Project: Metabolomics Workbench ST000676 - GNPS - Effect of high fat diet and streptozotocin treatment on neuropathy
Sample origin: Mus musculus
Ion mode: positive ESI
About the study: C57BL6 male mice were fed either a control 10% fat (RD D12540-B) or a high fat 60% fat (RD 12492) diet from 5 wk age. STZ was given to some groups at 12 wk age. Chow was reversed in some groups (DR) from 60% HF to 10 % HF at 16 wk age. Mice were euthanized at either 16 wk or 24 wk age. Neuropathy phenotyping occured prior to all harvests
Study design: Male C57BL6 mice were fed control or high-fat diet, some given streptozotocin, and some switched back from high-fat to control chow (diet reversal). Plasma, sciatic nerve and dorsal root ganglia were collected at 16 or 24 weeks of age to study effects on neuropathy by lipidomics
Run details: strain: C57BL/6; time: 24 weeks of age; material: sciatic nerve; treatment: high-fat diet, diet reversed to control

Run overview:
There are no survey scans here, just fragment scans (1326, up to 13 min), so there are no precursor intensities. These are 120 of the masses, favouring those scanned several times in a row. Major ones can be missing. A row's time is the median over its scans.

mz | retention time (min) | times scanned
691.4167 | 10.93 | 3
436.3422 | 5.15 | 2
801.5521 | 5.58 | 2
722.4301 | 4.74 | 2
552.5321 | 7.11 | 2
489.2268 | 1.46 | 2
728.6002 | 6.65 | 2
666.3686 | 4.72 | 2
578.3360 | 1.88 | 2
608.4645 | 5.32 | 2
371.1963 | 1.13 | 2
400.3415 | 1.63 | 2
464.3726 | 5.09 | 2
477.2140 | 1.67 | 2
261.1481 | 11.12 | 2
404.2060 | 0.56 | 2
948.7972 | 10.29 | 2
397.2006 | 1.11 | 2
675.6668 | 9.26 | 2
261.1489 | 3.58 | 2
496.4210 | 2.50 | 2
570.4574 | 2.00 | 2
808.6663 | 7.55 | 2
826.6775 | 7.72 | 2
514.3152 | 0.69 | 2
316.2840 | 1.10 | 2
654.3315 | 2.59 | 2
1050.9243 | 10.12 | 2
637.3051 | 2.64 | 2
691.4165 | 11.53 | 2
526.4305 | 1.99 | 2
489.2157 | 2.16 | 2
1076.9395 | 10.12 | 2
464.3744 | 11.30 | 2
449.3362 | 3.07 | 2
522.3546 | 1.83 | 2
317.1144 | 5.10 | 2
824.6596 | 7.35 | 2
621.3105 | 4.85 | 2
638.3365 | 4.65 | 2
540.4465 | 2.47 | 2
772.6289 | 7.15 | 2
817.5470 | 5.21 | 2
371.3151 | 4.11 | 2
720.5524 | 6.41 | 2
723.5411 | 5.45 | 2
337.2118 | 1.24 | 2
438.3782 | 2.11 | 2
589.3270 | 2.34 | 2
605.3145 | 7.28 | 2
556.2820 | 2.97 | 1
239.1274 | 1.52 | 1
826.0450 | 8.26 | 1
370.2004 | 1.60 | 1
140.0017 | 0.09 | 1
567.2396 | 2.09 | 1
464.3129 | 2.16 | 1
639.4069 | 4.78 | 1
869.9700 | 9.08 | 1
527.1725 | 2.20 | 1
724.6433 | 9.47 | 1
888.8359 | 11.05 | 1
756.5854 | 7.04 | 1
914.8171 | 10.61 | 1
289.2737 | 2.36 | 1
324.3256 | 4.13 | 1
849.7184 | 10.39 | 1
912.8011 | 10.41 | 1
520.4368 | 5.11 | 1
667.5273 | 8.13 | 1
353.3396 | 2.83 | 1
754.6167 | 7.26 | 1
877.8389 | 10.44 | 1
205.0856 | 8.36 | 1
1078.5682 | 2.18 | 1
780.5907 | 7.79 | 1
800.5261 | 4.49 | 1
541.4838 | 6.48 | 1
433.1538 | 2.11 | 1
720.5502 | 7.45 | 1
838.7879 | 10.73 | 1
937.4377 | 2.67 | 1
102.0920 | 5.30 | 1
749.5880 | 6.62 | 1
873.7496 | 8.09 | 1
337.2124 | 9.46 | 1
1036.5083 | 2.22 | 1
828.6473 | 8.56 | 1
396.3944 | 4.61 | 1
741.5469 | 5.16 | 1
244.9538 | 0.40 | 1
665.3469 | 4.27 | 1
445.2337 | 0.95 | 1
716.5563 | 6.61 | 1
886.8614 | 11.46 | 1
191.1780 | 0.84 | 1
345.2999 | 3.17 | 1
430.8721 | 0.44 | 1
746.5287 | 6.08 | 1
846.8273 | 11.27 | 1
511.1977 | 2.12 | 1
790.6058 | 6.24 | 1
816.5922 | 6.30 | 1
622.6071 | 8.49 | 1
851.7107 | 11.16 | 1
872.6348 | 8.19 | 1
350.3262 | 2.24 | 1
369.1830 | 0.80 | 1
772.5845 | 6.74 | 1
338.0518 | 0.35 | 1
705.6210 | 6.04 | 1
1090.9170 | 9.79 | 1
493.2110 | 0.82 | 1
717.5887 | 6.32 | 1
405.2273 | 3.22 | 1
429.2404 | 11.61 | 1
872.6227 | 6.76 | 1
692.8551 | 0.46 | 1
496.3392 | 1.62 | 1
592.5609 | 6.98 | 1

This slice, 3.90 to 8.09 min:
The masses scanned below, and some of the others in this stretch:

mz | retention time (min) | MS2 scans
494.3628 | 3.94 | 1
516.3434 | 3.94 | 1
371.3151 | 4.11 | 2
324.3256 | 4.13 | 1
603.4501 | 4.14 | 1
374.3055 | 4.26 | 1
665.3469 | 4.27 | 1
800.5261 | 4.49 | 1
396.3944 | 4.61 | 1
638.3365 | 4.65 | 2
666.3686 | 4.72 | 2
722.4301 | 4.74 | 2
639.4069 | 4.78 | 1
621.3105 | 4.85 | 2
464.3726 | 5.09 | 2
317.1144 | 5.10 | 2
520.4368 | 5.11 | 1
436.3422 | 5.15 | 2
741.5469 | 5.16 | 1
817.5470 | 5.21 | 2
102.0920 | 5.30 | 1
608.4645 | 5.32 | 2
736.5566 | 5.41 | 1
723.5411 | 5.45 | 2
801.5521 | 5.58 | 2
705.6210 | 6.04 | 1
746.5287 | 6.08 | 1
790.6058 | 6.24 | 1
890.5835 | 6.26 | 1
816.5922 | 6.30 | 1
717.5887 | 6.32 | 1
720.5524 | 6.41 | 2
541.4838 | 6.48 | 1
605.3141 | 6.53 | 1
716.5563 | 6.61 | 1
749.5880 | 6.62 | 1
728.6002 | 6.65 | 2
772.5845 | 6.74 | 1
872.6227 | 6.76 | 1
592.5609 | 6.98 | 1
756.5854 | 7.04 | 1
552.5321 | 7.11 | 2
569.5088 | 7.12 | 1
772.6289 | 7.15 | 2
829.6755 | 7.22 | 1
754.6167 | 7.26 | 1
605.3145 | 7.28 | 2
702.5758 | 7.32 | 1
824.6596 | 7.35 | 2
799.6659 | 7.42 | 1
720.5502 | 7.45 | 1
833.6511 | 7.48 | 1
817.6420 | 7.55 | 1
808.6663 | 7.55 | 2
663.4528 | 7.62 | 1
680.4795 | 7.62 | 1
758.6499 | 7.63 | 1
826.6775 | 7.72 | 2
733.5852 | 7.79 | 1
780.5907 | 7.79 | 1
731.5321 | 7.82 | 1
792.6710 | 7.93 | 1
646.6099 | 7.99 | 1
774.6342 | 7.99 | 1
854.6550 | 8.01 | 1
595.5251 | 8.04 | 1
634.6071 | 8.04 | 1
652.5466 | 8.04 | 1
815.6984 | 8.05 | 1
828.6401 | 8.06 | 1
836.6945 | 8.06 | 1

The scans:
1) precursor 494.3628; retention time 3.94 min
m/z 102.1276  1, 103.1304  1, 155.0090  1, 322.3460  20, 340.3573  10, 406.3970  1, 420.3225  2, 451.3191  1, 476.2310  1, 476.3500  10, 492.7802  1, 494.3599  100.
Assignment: Lipid LPE O-20:1 (C25H52NO6P, [M+H]+); chains and positions are not fixed. Confidence 0.91.
Annotated peaks: 102.1276 = C6H16N+; 322.3460 = C22H44N+; 340.3573 = C22H46NO+; 420.3225 = C22H47NO4P+ (loss of C3H6O2); 476.3500 = C25H51NO5P+ (loss of H2O); 494.3599 = precursor

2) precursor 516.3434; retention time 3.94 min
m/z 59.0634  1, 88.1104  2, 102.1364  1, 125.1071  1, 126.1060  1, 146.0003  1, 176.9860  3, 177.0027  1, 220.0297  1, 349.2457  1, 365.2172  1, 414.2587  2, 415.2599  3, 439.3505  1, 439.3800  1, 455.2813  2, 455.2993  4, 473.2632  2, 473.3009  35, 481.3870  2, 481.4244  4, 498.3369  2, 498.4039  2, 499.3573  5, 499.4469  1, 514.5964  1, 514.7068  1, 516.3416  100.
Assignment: Appears at about the same time as scan 1, and the two masses fit one molecule, C25H52NO6P, as [M+H]+ there and [M+Na]+ here. So this ion is probably C25H52NNaO6P+.
Annotated peaks: 473.3009 = C23H47NaO6P+ (loss of C2H5N); 516.3416 = precursor

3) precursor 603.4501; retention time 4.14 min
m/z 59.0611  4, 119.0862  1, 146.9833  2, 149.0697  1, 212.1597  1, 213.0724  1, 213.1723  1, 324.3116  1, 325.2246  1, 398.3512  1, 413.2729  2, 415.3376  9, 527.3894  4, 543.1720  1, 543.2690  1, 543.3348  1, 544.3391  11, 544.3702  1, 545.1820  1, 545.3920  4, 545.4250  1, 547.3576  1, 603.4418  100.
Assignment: Low-mass fragments fit 119.0862 C9H11+, 59.0611 C2H7N2+. Formula: undetermined. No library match.

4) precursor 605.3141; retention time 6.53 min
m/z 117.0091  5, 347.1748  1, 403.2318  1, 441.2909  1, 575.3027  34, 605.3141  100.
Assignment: Mass differences fit CH2O to 575.3027. Candidate ion formulas, none certain: C33H51O6P2+, score 0.29. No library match.

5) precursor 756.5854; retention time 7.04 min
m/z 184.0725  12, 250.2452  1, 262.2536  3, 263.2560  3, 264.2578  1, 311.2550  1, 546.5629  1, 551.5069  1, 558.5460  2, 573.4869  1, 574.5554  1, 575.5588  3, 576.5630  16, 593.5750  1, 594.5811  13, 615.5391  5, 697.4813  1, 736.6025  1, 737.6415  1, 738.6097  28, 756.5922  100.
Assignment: Ion formula probably C43H83NO7P+. Confidence 0.54.
Annotated peaks: 184.0725 = C5H15NO4P+; 262.2536 = C18H32N+; 558.5460 = C34H72NO4+; 574.5554 = C38H72NO2+; 594.5811 = C38H76NO3+; 756.5922 = precursor

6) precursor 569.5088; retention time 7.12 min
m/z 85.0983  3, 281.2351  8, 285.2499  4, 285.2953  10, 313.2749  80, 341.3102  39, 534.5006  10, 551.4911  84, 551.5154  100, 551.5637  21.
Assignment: Ion formula probably C35H69O5+. This scan alone may not settle the call.

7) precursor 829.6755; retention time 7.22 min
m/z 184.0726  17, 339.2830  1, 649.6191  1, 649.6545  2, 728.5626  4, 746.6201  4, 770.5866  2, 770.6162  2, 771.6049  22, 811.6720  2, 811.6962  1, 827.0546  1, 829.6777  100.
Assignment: Ion formula probably C47H94N2O7P+. This scan alone may not settle the call.

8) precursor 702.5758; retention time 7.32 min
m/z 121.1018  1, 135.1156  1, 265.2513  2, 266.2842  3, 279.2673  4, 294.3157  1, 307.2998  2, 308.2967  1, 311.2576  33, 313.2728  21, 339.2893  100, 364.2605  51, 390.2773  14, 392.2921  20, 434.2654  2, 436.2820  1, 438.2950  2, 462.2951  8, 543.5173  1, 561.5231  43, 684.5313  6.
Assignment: Candidate ion formulas, none certain: C40H81NO6P+, score 0.33; C42H76N3O5+, score 0.08. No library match.

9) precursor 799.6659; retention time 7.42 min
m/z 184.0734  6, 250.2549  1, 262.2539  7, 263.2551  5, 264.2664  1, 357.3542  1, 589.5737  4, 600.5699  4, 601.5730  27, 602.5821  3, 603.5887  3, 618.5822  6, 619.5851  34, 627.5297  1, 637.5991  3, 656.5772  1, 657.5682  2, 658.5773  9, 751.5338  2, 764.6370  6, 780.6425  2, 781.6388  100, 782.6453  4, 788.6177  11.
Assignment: The ion is C46H92N2O6P+. This scan alone may not settle the call.

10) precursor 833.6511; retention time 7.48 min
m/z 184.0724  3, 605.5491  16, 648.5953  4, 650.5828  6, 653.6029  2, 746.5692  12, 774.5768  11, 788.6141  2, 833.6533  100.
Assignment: Likely formula C47H91N2O6P ([M+Na]+, ion C47H91N2NaO6P+). Confidence 0.86.
Annotated peaks: 774.5768 = C44H82NNaO6P+ (loss of C3H9N); 788.6141 = C45H86N2NaO5P+•; 833.6533 = precursor

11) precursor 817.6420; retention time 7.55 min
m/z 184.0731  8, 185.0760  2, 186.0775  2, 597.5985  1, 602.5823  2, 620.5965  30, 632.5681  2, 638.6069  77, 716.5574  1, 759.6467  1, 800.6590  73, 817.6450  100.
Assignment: Ion formula probably C45H90N2O8P+. Another ion of the same compound would help confirm this. Confidence 0.79.
Annotated peaks: 184.0731 = C5H15NO4P+; 620.5965 = C40H78NO3+; 638.6069 = C40H80NO4+; 817.6450 = precursor

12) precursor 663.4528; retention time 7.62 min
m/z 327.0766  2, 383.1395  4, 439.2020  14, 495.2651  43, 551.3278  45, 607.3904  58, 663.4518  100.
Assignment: Tris(2,4-di-tert-butylphenyl)phosphate, C42H63O4P, [M+H]+, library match (level 2). SMILES CC(C)(C)c1ccc(OP(=O)(Oc2ccc(C(C)(C)C)cc2C(C)(C)C)Oc2ccc(C(C)(C)C)cc2C(C)(C)C)c(C(C)(C)C)c1. (Organic phosphoric acids and derivatives).
Annotated peaks: 383.1395 = C22H24O4P+; 439.2020 = C26H32O4P+; 495.2651 = C30H40O4P+; 551.3278 = C34H48O4P+; 607.3904 = C38H56O4P+ (loss of C4H8); 663.4518 = precursor

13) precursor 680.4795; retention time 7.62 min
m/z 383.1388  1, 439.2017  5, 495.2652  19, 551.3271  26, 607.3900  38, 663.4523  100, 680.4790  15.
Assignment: Elutes with scan 12, and the two masses fit one molecule, C42H63O4P, as [M+H]+ there and [M+NH4]+ here. Tentatively Tris(2,4-di-tert-butylphenyl)phosphate, CC(C)(C)c1ccc(OP(=O)(Oc2ccc(C(C)(C)C)cc2C(C)(C)C)Oc2ccc(C(C)(C)C)cc2C(C)(C)C)c(C(C)(C)C)c1 (C42H63O4P, [M+NH4]+). Confidence 0.61. Class: Organic phosphoric acids and derivatives.
Structure candidates for C42H63O4P [M+NH4]+, most likely first: 61% Tris(2,4-di-tert-butylphenyl)phosphate, CC(C)(C)c1ccc(OP(=O)(Oc2ccc(C(C)(C)C)cc2C(C)(C)C)Oc2ccc(C(C)(C)C)cc2C(C)(C)C)c(C(C)(C)C)c1; 4% tris(3,5-ditert-butylphenyl) phosphate, CC(C)(C)c1cc(OP(=O)(Oc2cc(C(C)(C)C)cc(C(C)(C)C)c2)Oc2cc(C(C)(C)C)cc(C(C)(C)C)c2)cc(C(C)(C)C)c1; 35% something else
Annotated peaks: 439.2017 = C26H32O4P+; 495.2652 = C30H40O4P+; 551.3271 = C34H48O4P+; 607.3900 = C38H56O4P+ (loss of C4H11N); 663.4523 = C42H64O4P+ (loss of NH3); 680.4790 = precursor

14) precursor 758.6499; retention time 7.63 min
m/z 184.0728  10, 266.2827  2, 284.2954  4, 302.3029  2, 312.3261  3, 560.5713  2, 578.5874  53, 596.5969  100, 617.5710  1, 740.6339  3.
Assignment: Probably HexCer 38:0;O2, C44H87NO8, as [M+H]+. Confidence 0.85.
Annotated peaks: 284.2954 = C18H38NO+; 578.5874 = C38H76NO2+; 596.5969 = C38H78NO3+

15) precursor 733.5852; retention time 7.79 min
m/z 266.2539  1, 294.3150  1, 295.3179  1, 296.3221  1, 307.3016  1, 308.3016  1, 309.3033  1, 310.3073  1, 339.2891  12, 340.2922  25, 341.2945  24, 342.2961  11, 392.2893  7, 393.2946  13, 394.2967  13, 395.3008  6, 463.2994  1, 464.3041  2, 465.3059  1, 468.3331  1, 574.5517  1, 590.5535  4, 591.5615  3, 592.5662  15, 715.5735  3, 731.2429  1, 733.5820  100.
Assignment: Mass differences fit H2O to 715.5735, C2H8NO4P to 592.5662. Formula: undetermined. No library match.

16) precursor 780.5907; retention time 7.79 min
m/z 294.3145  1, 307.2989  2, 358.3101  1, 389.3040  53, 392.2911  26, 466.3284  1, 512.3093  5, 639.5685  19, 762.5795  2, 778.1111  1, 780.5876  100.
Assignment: A weak lead: PE O-40:5, C45H82NO7P, [M+H]+. Confidence 0.52.
Annotated peaks: 389.3040 = C25H41O3+; 512.3093 = C27H47NO6P+; 639.5685 = C43H75O3+; 780.5876 = precursor

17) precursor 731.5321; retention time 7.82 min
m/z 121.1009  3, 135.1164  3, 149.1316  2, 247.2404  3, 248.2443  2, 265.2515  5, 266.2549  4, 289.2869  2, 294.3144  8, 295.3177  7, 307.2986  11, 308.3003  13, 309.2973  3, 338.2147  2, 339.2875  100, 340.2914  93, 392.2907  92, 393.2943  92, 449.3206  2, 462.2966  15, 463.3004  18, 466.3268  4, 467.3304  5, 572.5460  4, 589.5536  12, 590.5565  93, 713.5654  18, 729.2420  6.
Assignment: A weak lead: PE 34:3, C39H72NO8P, [M+NH4]+.

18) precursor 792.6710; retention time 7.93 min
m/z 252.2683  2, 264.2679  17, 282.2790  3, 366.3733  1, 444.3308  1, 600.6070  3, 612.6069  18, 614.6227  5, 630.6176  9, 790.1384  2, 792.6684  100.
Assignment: A weak lead: HexCer 42:2;O2, C48H91NO8, [M+H-H2O]+. Confidence 0.60.
Annotated peaks: 252.2683 = C17H34N+; 264.2679 = C18H34N+; 282.2790 = C18H36NO+; 444.3308 = C24H46NO6+; 600.6070 = C41H78NO+; 612.6069 = C42H78NO+; 614.6227 = C42H80NO+; 630.6176 = C42H80NO2+; 792.6684 = precursor

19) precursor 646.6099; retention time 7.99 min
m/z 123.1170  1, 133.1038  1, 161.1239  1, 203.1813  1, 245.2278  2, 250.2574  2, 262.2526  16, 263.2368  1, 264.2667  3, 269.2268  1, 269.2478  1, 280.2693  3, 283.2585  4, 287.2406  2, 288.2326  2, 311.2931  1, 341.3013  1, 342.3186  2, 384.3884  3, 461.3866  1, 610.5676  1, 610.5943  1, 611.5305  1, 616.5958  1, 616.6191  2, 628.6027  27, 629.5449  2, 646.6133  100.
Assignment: Candidate ion formulas, none certain: C42H80NO3+, score 0.91. If right, neutral C42H79NO3, [M+H]+. Assuming C42H80NO3+: assigned ions: 628.6027 C42H78NO2+, 288.2326 C19H30NO+, 269.2268 C20H29+, 264.2667 C18H34N+, 262.2526 C18H32N+. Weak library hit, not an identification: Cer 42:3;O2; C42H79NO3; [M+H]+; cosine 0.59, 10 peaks.

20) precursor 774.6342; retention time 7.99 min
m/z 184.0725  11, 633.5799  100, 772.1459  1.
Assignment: Probably PC O-36:1, C44H88NO7P, as [M+H]+. This scan alone may not settle the call. Confidence 0.84.
Annotated peaks: 184.0725 = C5H15NO4P+; 633.5799 = C41H77O4+

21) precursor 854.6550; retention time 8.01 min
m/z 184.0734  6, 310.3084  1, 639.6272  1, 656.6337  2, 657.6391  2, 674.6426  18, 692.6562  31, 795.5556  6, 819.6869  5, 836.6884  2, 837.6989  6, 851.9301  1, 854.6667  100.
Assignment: Ion formula probably C52H88NO8+. Another ion of the same compound would help confirm this.

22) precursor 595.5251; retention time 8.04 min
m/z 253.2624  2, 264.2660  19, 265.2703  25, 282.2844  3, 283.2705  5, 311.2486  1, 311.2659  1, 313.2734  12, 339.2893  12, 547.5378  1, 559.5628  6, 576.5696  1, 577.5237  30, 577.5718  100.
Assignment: Ion formula probably C37H71O5+. Some main peaks are unassigned, so the spectrum may be mixed.

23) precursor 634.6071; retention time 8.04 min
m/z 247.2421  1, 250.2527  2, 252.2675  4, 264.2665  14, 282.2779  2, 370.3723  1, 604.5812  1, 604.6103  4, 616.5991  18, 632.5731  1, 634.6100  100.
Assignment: A weak lead: Cer 41:2;O2, C41H79NO3, [M+H]+. Confidence 0.72.
Annotated peaks: 250.2527 = C17H32N+; 252.2675 = C17H34N+; 264.2665 = C18H34N+; 282.2779 = C18H36NO+; 616.5991 = C41H78NO2+ (loss of H2O); 634.6100 = precursor

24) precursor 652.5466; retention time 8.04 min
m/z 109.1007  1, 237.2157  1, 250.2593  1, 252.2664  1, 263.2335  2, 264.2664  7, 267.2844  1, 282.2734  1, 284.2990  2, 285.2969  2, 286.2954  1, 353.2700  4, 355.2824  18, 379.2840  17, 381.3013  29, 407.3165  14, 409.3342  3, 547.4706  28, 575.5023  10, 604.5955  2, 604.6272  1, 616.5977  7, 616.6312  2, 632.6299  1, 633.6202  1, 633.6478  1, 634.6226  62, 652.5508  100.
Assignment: The ion is C39H74NO6+. Confidence 0.94. Class: Glycerolipids.
Annotated peaks: 264.2664 = C18H34N+; 355.2824 = C21H39O4+; 379.2840 = C23H39O4+; 381.3013 = C23H41O4+; 407.3165 = C25H43O4+; 547.4706 = C35H63O4+; 575.5023 = C37H67O4+ (loss of C2H7NO2); 652.5508 = precursor

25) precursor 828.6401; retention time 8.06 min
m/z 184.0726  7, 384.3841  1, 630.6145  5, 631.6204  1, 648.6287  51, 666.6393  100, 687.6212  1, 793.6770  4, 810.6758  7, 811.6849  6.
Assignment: Ion formula probably C47H91NO8P+. This scan alone may not settle the call. Confidence 0.64.
Annotated peaks: 184.0726 = C5H15NO4P+; 630.6145 = C42H80NO2+; 648.6287 = C42H82NO3+; 666.6393 = C42H84NO4+

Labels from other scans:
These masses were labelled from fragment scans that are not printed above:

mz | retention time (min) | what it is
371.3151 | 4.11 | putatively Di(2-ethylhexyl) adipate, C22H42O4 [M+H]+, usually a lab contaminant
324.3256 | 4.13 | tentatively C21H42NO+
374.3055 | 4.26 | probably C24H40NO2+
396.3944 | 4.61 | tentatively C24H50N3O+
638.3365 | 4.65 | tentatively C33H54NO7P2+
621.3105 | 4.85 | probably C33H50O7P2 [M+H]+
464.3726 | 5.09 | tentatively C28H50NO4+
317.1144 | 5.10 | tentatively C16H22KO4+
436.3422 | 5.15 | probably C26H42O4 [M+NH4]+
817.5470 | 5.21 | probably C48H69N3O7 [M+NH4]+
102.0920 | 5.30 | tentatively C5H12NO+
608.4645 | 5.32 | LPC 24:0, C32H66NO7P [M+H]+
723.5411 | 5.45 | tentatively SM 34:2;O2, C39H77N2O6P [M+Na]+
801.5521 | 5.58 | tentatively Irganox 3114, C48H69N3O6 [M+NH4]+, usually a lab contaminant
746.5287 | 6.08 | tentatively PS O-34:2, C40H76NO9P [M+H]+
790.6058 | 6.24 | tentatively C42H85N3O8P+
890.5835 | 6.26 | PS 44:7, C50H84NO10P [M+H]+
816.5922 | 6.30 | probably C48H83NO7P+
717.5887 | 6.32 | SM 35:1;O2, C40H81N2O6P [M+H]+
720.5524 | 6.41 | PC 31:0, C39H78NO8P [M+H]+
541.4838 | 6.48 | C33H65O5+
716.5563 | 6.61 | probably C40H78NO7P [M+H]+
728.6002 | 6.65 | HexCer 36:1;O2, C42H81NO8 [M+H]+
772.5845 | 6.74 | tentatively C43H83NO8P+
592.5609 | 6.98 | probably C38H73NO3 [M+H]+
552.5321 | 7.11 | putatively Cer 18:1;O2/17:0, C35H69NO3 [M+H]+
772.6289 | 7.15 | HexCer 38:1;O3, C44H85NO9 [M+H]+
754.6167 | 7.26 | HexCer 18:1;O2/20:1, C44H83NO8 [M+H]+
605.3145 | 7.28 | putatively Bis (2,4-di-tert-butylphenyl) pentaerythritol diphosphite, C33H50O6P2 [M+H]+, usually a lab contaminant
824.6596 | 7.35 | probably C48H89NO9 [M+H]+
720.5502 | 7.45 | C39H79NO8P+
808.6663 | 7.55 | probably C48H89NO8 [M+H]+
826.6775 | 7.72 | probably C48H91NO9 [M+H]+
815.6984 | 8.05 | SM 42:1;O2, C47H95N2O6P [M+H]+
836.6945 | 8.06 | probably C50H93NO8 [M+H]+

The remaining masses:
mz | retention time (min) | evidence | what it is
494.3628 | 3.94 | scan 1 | LPE O-20:1, C25H52NO6P [M+H]+
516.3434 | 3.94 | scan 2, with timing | probably [M+Na]+ of the molecule that gives 494.3628 (LPE O-20:1)
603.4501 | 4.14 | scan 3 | not assigned
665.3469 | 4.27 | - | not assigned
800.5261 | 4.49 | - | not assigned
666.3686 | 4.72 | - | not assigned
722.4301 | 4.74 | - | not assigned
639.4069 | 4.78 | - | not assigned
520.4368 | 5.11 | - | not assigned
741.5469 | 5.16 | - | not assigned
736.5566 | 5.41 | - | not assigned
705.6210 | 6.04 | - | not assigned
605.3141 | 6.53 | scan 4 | not assigned
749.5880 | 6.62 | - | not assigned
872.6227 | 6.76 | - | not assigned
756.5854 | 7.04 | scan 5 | tentatively C43H83NO7P+
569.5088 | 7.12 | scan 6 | tentatively C35H69O5+
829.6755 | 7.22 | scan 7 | tentatively C47H94N2O7P+
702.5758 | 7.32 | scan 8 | not assigned
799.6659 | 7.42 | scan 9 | probably C46H92N2O6P+
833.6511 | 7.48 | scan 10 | probably C47H91N2O6P [M+Na]+
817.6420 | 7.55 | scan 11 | tentatively C45H90N2O8P+
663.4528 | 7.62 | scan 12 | putatively Tris(2,4-di-tert-butylphenyl)phosphate, C42H63O4P [M+H]+, usually a lab contaminant
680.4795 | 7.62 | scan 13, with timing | probably [M+NH4]+ of the molecule that gives 663.4528 (putatively Tris(2,4-di-tert-butylphenyl)phosphate), usually a lab contaminant
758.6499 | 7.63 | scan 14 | likely HexCer 38:0;O2, C44H87NO8 [M+H]+
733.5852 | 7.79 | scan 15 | not assigned
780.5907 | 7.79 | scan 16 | tentatively PE O-40:5, C45H82NO7P [M+H]+
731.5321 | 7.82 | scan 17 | tentatively PE 34:3, C39H72NO8P [M+NH4]+
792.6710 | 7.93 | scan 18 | tentatively HexCer 42:2;O2, C48H91NO8 [M+H-H2O]+
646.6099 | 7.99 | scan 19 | not assigned
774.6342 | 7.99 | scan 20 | likely PC O-36:1, C44H88NO7P [M+H]+
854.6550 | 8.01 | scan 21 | tentatively C52H88NO8+
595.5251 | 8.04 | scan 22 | tentatively C37H71O5+ (the spectrum may be mixed)
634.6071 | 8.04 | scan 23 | tentatively Cer 41:2;O2, C41H79NO3 [M+H]+
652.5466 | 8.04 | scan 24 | C39H74NO6+
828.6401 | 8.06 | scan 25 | tentatively C47H91NO8P+

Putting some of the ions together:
- At 3.94 min, 2 masses probably come from one molecule, LPE O-20:1 (C25H52NO6P): 494.3628 [M+H]+ and 516.3434 [M+Na]+.
- At 7.62 min, 2 masses probably come from one molecule, putatively Tris(2,4-di-tert-butylphenyl)phosphate (C42H63O4P), usually a lab contaminant: 663.4528 [M+H]+ and 680.4795 [M+NH4]+.